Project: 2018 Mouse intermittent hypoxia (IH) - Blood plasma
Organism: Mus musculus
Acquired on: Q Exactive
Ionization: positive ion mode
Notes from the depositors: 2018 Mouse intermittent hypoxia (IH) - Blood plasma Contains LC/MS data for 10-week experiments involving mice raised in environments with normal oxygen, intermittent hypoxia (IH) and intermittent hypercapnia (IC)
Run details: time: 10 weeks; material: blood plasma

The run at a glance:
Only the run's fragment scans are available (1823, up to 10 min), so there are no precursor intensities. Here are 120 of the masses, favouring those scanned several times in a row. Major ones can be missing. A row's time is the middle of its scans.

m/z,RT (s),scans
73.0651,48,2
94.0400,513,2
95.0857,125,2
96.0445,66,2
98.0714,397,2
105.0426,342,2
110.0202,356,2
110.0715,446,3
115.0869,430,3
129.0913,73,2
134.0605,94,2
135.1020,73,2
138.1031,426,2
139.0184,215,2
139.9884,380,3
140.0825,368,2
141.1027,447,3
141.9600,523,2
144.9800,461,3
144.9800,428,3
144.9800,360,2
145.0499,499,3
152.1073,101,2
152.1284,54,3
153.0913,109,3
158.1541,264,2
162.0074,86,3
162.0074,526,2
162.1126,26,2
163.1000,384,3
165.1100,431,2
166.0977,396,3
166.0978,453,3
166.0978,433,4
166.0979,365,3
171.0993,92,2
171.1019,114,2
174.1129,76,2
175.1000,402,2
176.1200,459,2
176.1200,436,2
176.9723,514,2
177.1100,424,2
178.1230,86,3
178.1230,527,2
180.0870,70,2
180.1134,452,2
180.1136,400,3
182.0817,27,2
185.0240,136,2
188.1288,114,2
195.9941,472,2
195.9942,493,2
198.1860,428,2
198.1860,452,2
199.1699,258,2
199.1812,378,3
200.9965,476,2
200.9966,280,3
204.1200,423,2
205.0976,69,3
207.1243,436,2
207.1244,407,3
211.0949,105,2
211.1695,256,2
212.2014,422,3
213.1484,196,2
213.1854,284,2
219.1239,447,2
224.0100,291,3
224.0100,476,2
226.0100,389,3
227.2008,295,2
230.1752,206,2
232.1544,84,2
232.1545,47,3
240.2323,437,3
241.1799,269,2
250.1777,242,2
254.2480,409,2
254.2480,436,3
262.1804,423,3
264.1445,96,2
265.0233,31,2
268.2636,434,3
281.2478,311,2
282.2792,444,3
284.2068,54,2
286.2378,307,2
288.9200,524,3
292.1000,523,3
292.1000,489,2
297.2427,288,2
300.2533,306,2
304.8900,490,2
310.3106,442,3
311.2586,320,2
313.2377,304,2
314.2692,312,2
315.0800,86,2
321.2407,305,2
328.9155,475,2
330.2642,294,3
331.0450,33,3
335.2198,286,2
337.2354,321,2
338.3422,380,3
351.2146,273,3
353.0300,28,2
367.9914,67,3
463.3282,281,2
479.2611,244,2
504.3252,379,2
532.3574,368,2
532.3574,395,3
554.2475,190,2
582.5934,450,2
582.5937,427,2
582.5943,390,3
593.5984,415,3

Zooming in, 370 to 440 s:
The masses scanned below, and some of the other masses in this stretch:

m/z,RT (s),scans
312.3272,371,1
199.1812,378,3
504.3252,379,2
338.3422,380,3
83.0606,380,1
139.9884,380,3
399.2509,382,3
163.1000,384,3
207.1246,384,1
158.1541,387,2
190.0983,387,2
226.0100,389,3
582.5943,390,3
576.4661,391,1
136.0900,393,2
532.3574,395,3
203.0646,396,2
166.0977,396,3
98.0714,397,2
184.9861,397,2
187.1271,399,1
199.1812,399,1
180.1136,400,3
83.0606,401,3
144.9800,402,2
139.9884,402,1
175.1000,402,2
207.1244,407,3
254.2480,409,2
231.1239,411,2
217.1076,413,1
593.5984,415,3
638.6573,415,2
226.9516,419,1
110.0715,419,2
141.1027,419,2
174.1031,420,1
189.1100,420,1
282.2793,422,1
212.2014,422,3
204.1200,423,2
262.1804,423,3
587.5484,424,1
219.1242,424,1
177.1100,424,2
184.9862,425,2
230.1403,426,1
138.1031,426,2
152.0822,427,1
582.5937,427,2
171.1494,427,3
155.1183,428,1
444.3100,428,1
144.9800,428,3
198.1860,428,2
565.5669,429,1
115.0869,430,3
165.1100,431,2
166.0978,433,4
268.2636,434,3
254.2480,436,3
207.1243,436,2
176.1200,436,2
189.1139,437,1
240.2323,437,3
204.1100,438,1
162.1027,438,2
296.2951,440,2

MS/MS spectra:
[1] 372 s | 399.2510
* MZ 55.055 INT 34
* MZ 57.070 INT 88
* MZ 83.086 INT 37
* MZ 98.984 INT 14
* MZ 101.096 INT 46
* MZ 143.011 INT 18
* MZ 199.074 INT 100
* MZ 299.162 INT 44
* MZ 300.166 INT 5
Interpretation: C18H39O7P, seen as [M+H]+; assigned to Tri(butoxyethyl)phosphate, CCCCOCCOP(=O)(OCCOCCCC)OCCOCCCC. (p = 0.97). Class: Organic phosphoric acids and derivatives.
Structure candidates for C18H39O7P [M+H]+, most likely first:
  0.97 Tri(butoxyethyl)phosphate, CCCCOCCOP(=O)(OCCOCCCC)OCCOCCCC
  0.03 something else

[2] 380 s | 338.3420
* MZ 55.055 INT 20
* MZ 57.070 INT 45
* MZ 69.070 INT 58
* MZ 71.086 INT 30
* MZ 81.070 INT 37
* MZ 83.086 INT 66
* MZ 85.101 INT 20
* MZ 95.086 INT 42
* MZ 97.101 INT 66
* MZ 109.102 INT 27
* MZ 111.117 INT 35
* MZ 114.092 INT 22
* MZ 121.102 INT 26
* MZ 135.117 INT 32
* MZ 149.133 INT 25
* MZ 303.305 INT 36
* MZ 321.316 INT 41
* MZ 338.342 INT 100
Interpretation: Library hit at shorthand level: FA 22:1 amide | C22H43NO | [M+H]+.

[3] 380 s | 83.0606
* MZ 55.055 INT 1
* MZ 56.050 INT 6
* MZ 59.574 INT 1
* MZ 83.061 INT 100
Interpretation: Losses from the precursor: HCN to 56.050. Likely formula C4H6N2 ([M+H]+, ion C4H7N2+). (p = 0.90). Class: Azoles. This scan alone may not settle the call.
Structure candidates for C4H6N2 [M+H]+, most likely first:
  0.47 Fomepizole, Cc1cn[nH]c1
  0.05 4-methylimidazole, Cc1cnc[nH]1
  0.03 N-methylpyrazole, Cn1cccn1
  0.45 something else

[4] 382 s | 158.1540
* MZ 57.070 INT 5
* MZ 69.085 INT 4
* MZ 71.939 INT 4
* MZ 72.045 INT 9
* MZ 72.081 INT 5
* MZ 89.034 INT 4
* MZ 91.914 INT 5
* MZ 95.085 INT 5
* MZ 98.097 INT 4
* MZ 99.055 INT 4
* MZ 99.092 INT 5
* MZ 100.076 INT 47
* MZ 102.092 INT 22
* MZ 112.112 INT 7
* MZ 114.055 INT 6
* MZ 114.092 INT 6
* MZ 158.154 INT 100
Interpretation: Likely formula C9H19NO ([M+H]+, ion C9H20NO+). (p = 0.96).
Structure candidates, most likely first:
  0.19 4-butyl-4-methylmorpholin-4-ium, CCCC[N+]1(C)CCOCC1 as [M]+
  0.03 2-butyl-3-ethyl-1,3-oxazolidine, CCCCC1OCCN1CC as [M+H]+
  0.78 something else

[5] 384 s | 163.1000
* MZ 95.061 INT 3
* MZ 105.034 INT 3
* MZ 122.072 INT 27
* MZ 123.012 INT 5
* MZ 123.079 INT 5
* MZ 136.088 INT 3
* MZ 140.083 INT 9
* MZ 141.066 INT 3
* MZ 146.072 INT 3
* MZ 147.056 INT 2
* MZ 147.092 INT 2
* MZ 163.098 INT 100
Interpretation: The ion is C8H11N4+. (p = 0.92)

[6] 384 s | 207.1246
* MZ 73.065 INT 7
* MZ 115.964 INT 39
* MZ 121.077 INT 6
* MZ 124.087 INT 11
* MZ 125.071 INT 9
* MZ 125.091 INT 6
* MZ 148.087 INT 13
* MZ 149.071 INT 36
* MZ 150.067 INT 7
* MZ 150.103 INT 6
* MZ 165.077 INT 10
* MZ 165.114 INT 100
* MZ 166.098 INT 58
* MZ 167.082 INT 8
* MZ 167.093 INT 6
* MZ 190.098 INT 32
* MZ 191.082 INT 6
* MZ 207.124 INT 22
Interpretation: The ion is C10H15N4O+. (p = 0.99)

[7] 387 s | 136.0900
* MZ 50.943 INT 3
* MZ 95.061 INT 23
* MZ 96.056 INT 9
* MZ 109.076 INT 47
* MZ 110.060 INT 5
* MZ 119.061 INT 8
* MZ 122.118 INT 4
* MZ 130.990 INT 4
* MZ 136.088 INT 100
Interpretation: The ion is C7H10N3+. (p = 0.92)

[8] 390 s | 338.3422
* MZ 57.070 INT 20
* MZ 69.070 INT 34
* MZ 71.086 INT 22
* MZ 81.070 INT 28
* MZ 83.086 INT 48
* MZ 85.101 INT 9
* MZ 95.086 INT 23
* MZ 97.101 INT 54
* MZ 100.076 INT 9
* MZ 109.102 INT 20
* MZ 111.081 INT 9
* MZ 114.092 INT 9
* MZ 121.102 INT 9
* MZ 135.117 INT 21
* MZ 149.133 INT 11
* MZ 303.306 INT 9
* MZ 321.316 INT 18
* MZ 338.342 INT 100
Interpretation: C22H43NO, seen as [M+H]+: FA 22:1 amide.

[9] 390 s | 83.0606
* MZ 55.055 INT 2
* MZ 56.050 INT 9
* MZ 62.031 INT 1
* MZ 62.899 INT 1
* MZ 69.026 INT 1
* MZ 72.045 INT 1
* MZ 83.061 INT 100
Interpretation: Likely formula C4H6N2 ([M+H]+, ion C4H7N2+). (p = 0.99).
Structure candidates for C4H6N2 [M+H]+, most likely first:
  0.24 Fomepizole, Cc1cn[nH]c1
  0.06 1-Methylimidazole, Cn1ccnc1
  0.06 4-methylimidazole, Cc1cnc[nH]1
  0.64 something else

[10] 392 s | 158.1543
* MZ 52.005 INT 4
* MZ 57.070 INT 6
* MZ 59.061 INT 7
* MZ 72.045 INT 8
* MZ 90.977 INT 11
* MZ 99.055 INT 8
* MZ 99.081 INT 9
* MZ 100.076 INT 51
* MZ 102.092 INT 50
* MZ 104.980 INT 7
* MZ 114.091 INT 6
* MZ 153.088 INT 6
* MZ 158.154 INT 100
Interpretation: Likely formula C9H19NO ([M+H]+, ion C9H20NO+). (p = 0.93)

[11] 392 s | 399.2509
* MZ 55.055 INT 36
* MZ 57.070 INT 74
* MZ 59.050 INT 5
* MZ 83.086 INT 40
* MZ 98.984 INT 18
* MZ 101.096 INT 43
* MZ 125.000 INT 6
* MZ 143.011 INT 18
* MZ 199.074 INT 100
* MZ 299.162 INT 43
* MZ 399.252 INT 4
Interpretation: C18H39O7P, seen as [M+H]+; assigned to Tri(butoxyethyl)phosphate, CCCCOCCOP(=O)(OCCOCCCC)OCCOCCCC. (p = 0.97).
Structure candidates for C18H39O7P [M+H]+, most likely first:
  0.97 Tri(butoxyethyl)phosphate, CCCCOCCOP(=O)(OCCOCCCC)OCCOCCCC
  0.03 something else

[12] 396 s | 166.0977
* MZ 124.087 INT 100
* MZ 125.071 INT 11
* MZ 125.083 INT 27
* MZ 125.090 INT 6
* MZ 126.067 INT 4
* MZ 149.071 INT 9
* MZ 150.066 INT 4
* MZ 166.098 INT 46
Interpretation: The ion is C8H12N3O+. (p = 0.99)

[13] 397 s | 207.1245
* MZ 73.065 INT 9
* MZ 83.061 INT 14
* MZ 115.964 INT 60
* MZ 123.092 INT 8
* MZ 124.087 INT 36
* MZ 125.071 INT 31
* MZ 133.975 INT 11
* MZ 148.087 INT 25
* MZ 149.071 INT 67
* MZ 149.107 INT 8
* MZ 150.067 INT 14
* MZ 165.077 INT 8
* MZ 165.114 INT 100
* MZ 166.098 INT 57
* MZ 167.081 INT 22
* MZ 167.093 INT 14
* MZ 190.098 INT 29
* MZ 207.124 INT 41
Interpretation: The ion is C10H15N4O+. (p = 0.99)

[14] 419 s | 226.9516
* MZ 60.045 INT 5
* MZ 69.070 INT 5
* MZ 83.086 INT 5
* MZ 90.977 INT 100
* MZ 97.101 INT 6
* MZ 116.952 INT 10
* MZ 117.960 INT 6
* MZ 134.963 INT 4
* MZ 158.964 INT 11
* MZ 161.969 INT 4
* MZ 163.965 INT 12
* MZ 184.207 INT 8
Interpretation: Likely salt cluster ion. (p = 0.65)

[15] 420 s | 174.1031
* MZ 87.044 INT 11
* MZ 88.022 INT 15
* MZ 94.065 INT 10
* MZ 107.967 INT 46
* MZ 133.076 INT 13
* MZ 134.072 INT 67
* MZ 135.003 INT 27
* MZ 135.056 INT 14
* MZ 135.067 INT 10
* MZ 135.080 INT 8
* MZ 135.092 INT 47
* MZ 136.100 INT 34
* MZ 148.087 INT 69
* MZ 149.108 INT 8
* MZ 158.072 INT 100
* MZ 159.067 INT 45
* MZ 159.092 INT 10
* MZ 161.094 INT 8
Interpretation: Ion formula probably C10H12N3+. This scan alone may not settle the call. (p = 0.83)

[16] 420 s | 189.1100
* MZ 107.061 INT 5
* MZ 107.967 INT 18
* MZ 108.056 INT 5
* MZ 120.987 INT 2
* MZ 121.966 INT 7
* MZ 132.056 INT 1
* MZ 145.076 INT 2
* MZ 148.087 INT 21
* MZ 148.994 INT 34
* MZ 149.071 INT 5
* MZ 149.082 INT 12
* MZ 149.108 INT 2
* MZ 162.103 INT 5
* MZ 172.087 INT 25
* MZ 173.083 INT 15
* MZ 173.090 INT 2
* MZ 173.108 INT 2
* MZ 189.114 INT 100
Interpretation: By mass alone: 108.056 C5H6N3+, 107.061 C6H7N2+. No formula scored well. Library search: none.

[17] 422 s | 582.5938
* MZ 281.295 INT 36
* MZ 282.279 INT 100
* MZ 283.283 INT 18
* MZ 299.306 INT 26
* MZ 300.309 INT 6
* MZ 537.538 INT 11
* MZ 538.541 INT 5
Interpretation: Losses from the precursor: C2H7N to 537.538. [M+NH4]+ of C36H72N2O2; probably N-[2-(hexadecanoylamino)ethyl]octadecanamide, CCCCCCCCCCCCCCCCCC(=O)NCCNC(=O)CCCCCCCCCCCCCCC or a near isomer. (p = 0.72)

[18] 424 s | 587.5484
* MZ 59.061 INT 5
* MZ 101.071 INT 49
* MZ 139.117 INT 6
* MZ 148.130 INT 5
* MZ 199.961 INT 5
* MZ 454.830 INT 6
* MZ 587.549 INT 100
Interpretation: Comes out with scan 17, and together they fit one molecule, C36H72N2O2, as [M+NH4]+ there and [M+Na]+ here. Tentatively N-[2-(hexadecanoylamino)ethyl]octadecanamide, CCCCCCCCCCCCCCCCCC(=O)NCCNC(=O)CCCCCCCCCCCCCCC or a related isomer (C36H72N2O2, [M+Na]+). This ion alone may not settle the call. (p = 0.67)

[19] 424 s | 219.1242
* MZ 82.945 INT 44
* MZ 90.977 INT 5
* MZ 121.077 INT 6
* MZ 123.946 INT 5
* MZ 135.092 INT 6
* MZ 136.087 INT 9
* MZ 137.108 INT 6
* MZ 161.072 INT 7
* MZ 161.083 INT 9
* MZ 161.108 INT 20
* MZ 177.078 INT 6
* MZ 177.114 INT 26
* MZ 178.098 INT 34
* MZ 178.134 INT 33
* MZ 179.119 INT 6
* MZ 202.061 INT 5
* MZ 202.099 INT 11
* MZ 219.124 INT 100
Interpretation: Losses from the precursor: NH3 to 202.099, C2H2O to 177.114, C3H6 to 177.078. The ion is C11H15N4O+. This scan alone may not settle the call. (p = 0.94)

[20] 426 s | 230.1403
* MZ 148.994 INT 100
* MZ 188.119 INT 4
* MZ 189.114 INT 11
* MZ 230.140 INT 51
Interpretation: Ion formula probably C12H16N5+. This ion alone may not settle the call. Much of the strong signal is not assigned to this ion.

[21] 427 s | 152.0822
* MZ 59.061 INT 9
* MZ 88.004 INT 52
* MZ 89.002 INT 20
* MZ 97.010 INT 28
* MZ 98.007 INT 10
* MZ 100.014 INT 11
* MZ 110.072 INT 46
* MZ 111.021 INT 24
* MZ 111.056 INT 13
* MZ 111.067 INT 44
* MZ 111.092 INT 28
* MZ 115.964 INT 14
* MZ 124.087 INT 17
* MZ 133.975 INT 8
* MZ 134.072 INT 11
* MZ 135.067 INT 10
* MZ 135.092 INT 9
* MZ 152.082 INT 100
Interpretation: Losses from the precursor: H2O to 134.072, CO to 124.087, C2H2O to 110.072. Ion formula probably C7H10N3O+.

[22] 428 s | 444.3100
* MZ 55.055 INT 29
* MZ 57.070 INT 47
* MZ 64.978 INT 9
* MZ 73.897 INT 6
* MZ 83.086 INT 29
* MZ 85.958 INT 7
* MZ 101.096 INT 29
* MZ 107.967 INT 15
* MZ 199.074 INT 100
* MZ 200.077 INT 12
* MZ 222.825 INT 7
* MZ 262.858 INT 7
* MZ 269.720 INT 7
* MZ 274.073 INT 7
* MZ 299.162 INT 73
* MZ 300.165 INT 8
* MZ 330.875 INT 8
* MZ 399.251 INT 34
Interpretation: Losses from the precursor: C2H7N to 399.251. Likely formula C20H43O7P ([M+NH4]+, ion C20H47NO7P+). (p = 0.85)

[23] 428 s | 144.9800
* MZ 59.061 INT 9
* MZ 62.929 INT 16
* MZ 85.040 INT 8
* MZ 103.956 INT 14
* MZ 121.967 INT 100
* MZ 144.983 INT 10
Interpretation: No formula scored well. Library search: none.

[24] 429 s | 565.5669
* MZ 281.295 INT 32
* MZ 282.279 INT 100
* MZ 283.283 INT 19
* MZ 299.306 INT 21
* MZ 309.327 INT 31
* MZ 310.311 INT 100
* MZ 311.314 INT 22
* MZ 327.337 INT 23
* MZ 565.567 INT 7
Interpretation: [M+H]+ of C36H72N2O2; probably N-[2-(hexadecanoylamino)ethyl]octadecanamide, CCCCCCCCCCCCCCCCCC(=O)NCCNC(=O)CCCCCCCCCCCCCCC or a near isomer. (p = 0.73)

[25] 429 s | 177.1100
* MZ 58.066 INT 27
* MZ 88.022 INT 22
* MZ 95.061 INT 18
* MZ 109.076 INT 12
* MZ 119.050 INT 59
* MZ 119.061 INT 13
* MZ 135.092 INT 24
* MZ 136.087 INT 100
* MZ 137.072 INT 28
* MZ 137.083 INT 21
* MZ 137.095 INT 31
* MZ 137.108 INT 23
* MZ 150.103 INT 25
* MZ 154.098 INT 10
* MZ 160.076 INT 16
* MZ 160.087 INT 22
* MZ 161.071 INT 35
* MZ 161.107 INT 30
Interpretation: By mass alone: 109.076 C6H9N2+, 95.061 C5H7N2+, 58.066 C3H8N+. No formula scored well. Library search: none.

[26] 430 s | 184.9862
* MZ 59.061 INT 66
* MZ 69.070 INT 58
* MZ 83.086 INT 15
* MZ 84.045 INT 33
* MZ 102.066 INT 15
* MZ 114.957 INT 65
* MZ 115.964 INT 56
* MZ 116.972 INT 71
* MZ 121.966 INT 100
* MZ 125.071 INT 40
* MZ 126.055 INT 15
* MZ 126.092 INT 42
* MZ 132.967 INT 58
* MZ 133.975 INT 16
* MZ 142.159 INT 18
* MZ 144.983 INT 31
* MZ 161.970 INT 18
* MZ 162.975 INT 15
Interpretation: No formula scored well. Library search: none.

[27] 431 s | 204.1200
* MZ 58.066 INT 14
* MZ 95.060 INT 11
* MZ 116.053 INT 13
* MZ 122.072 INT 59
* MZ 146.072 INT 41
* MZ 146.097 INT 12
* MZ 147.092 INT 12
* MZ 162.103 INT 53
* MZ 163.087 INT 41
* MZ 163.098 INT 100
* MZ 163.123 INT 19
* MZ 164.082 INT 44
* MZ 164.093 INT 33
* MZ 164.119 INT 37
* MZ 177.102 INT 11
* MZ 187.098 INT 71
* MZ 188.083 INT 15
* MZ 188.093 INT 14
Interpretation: No formula scored well. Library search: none.

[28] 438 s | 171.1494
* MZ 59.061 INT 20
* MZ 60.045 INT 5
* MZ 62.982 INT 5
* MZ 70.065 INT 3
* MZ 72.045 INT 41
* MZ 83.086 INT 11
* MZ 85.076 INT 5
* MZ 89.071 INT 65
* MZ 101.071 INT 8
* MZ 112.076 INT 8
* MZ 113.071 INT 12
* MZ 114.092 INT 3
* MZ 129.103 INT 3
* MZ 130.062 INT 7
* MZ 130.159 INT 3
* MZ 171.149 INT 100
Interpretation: Losses from the precursor: C3H9N to 112.076. Likely formula C9H18N2O ([M+H]+, ion C9H19N2O+). (p = 0.84).
Structure candidates for C9H18N2O [M+H]+, most likely first:
  0.26 3-Cyclohexyl-1,1-dimethylurea, CN(C)C(=O)NC1CCCCC1
  0.74 something else

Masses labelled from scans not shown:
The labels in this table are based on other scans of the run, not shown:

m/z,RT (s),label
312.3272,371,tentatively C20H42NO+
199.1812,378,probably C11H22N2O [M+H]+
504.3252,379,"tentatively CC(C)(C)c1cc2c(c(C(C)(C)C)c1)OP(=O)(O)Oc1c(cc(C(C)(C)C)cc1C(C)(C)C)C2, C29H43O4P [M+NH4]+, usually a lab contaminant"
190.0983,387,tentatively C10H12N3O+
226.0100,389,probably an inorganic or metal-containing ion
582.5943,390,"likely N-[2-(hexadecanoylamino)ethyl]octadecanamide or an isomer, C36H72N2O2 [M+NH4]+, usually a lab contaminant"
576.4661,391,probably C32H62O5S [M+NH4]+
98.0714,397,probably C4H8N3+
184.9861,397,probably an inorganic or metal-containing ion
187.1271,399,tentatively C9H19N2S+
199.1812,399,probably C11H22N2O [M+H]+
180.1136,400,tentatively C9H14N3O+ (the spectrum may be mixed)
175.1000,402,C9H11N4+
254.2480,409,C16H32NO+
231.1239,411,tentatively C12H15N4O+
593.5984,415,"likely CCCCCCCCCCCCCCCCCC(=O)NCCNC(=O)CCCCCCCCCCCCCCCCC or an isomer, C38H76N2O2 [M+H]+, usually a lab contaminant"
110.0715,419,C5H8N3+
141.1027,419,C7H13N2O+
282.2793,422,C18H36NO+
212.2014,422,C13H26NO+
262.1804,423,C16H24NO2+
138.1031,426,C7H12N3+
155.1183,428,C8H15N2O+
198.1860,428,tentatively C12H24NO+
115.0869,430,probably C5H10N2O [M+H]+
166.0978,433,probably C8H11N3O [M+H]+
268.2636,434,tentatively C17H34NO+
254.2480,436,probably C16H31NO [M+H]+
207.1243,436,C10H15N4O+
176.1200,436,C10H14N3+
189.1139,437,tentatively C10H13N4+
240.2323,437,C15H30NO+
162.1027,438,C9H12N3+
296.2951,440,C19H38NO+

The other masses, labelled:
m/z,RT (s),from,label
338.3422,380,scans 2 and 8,"putatively FA 22:1 amide, C22H43NO [M+H]+, usually a lab contaminant"
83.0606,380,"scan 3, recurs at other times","probably C4H6N2 [M+H]+ (perhaps background, or a peak's tail)"
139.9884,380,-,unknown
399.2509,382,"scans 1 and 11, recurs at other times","Tri(butoxyethyl)phosphate, C18H39O7P [M+H]+, usually a lab contaminant (perhaps background, or a peak's tail)"
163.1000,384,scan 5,C8H11N4+
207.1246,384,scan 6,C10H15N4O+
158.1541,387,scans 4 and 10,probably C9H19NO [M+H]+
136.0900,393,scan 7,C7H10N3+
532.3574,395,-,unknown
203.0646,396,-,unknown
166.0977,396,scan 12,C8H12N3O+
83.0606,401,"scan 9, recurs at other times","probably C4H6N2 [M+H]+ (perhaps background, or a peak's tail)"
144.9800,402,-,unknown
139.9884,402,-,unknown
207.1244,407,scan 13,C10H15N4O+
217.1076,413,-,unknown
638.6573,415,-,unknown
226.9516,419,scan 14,probably a salt cluster ion
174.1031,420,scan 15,tentatively C10H12N3+
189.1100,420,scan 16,unknown
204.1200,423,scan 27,unknown
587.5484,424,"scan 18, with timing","probably [M+Na]+ of the molecule that gives 582.5937 (likely N-[2-(hexadecanoylamino)ethyl]octadecanamide or an isomer), usually a lab contaminant"
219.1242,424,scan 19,probably C11H15N4O+
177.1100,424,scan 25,unknown
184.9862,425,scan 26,unknown
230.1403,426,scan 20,tentatively C12H16N5+ (the spectrum may be mixed)
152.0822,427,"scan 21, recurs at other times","tentatively C7H10N3O+ (perhaps background, or a peak's tail)"
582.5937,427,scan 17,"likely N-[2-(hexadecanoylamino)ethyl]octadecanamide or an isomer, C36H72N2O2 [M+NH4]+, usually a lab contaminant"
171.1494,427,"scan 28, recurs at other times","probably C9H18N2O [M+H]+ (perhaps background, or a peak's tail)"
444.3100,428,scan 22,probably C20H43O7P [M+NH4]+
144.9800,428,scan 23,unknown
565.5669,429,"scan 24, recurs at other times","likely N-[2-(hexadecanoylamino)ethyl]octadecanamide or an isomer, C36H72N2O2 [M+H]+, usually a lab contaminant (perhaps background, or a peak's tail)"
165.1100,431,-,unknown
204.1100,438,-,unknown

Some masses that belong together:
- At 427 s, 2 masses probably come from one molecule, likely N-[2-(hexadecanoylamino)ethyl]octadecanamide or an isomer (C36H72N2O2), usually a lab contaminant: 582.5937 [M+NH4]+ and 587.5484 [M+Na]+.